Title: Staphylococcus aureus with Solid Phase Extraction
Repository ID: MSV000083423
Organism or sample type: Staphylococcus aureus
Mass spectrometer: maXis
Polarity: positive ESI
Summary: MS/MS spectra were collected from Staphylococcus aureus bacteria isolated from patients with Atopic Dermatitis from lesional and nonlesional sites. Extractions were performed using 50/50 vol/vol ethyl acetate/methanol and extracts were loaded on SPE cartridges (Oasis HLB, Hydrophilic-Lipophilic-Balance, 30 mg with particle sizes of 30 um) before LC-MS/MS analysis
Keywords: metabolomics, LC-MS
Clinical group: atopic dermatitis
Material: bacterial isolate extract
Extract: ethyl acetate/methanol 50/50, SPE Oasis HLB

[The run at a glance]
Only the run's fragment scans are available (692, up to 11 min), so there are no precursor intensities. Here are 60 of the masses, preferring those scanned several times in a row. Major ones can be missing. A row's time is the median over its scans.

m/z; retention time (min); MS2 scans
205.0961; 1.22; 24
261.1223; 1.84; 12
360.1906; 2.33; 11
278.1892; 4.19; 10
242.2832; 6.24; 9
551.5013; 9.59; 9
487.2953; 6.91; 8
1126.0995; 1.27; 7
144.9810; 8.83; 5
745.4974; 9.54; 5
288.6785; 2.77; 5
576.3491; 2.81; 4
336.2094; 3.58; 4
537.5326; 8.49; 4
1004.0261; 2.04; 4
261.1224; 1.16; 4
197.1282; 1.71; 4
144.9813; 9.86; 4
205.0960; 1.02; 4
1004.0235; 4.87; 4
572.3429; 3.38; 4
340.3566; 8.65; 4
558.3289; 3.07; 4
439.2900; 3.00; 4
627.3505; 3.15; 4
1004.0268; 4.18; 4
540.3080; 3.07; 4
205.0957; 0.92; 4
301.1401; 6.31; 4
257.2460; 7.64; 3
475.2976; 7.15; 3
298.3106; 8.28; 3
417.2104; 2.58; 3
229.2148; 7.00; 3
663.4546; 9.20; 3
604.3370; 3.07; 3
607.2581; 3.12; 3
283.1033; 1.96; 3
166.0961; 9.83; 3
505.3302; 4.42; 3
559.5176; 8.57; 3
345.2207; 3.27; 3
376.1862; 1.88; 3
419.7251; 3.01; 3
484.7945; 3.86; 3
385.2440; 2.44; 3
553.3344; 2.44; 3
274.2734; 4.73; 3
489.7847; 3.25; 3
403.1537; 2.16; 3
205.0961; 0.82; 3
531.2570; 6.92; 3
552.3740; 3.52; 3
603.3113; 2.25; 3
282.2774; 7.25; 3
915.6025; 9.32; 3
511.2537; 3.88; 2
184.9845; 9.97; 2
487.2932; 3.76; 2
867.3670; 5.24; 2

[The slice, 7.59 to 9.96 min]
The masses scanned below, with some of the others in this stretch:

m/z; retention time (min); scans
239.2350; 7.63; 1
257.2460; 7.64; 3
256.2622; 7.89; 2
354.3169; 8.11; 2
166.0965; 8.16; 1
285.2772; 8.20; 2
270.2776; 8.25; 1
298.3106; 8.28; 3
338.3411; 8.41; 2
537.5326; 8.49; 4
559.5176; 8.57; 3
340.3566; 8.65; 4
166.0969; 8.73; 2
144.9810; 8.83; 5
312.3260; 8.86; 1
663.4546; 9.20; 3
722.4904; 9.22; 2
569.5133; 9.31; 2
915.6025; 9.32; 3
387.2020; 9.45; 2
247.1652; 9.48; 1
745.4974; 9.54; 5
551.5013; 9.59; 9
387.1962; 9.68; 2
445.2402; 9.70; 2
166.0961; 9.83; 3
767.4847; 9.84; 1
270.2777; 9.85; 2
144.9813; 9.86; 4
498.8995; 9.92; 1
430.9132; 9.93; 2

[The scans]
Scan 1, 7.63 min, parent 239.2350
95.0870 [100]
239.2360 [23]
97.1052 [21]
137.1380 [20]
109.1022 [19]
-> Peaks explained: 109.1022 C8H13+, 95.0870 C7H11+. Best ion formula, uncertain: C16H31O+. (p = 0.72).
Ranked candidates for C16H30O [M+H]+:
Muscone, CC1CCCCCCCCCCCCC(=O)C1: 17%
not listed: 83%

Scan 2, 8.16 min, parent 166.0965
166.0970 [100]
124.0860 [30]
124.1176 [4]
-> Precursor loses C2H2O to 124.0860. Likely formula C8H11N3O ([M+H]+, ion C8H12N3O+). A better scan would help confirm this. (p = 0.80)

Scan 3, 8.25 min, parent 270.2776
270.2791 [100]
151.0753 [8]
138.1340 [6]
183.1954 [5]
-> Best ion formula, uncertain: C17H36NO+. A better scan would help confirm this.

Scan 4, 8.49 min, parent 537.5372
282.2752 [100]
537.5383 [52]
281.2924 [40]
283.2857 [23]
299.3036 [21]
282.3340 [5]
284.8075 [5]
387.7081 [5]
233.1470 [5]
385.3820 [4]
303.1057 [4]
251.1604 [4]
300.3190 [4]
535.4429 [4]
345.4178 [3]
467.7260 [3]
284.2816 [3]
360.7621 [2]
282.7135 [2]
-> Assigned ions: 299.3036 C18H39N2O+, 282.2752 C18H36NO+, 281.2924 C18H37N2+. [M+H]+ of C34H68N2O2; a weak lead is N-[2-(hexadecanoylamino)ethyl]hexadecanamide, CCCCCCCCCCCCCCCC(=O)NCCNC(=O)CCCCCCCCCCCCCCC or something close to it. (p = 0.66) Class: Fatty Acyls.

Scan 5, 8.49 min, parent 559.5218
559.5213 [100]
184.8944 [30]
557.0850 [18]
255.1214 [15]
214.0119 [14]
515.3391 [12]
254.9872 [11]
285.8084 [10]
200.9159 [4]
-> Comes out with scan 4, and the two masses fit one molecule, C34H68N2O2, as [M+H]+ there and [M+Na]+ here. The ion is then C34H68N2NaO2+.

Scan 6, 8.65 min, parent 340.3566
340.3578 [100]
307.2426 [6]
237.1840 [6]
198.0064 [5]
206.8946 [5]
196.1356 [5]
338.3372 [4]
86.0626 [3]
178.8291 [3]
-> The ion is C22H46NO+. A better scan would help confirm this.

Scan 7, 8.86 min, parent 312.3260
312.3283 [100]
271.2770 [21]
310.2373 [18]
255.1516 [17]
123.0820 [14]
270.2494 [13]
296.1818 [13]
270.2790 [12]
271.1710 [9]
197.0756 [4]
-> Precursor loses C3H6 to 270.2790. Best ion formula, uncertain: C20H42NO+. A better scan would help confirm this.

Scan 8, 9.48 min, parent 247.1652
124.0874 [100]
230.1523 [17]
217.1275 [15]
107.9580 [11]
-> Best ion formula, uncertain: C12H19N6+. A better scan would help confirm this. (p = 0.90)

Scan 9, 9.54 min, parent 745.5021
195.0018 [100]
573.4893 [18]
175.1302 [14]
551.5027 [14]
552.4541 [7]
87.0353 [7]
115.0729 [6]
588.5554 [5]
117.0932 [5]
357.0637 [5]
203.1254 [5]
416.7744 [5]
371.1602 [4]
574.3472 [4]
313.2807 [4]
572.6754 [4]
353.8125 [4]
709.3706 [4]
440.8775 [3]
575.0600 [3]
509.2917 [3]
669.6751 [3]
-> Assigned product ions: 203.1254 C10H19O4+, 195.0018 C3H9NaO6P+. Best ion formula, uncertain: C38H75NaO10P+.

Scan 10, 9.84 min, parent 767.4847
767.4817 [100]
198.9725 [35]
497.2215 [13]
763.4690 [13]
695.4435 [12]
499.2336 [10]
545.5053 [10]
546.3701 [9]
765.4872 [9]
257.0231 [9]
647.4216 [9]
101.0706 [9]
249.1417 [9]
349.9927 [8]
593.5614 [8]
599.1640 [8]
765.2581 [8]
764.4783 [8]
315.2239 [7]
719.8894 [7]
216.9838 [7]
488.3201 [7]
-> By mass alone: 101.0706 C4H9N2O+. No confident formula. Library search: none.

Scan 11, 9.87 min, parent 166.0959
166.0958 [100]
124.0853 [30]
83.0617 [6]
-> Precursor loses C2H2O to 124.0853. Best ion formula, uncertain: C8H12N3O+. (p = 0.53)

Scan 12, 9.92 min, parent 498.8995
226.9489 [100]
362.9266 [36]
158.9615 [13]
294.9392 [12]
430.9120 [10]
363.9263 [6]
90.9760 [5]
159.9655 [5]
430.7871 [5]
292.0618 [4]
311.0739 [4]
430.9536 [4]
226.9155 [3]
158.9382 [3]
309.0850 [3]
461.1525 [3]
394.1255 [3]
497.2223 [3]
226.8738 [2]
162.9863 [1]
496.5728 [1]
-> Reads as salt cluster ion. (p = 0.80)

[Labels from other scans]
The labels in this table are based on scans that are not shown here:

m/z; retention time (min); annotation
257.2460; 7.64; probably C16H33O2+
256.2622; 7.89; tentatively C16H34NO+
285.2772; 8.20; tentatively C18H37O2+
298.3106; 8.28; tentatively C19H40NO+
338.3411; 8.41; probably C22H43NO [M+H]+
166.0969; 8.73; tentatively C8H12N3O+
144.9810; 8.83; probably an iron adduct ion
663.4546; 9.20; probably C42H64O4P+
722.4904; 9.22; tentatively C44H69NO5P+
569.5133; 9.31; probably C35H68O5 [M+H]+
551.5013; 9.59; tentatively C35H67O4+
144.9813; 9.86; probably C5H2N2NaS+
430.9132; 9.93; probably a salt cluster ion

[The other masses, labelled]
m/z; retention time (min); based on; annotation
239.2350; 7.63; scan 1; tentatively C16H31O+
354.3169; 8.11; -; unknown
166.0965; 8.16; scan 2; probably C8H11N3O [M+H]+
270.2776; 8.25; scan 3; tentatively C17H36NO+
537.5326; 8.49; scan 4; tentatively N-[2-(hexadecanoylamino)ethyl]hexadecanamide or an isomer, C34H68N2O2 [M+H]+, usually a lab contaminant
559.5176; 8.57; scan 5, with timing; probably [M+Na]+ of the molecule that gives 537.5326 (tentatively N-[2-(hexadecanoylamino)ethyl]hexadecanamide or an isomer), usually a lab contaminant
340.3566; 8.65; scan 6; probably C22H46NO+
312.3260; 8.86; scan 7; tentatively C20H42NO+
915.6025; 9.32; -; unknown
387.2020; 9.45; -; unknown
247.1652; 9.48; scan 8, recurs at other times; tentatively C12H19N6+ (perhaps background, or a peak's tail)
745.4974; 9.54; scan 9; tentatively C38H75NaO10P+
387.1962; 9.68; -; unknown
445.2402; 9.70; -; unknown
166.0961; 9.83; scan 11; tentatively C8H12N3O+
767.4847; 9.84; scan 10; unknown
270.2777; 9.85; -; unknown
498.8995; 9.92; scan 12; probably a salt cluster ion

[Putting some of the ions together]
- At 8.49 min, 2 masses probably come from one molecule, tentatively N-[2-(hexadecanoylamino)ethyl]hexadecanamide or an isomer (C34H68N2O2), usually a lab contaminant: 537.5326 [M+H]+ and 559.5176 [M+Na]+.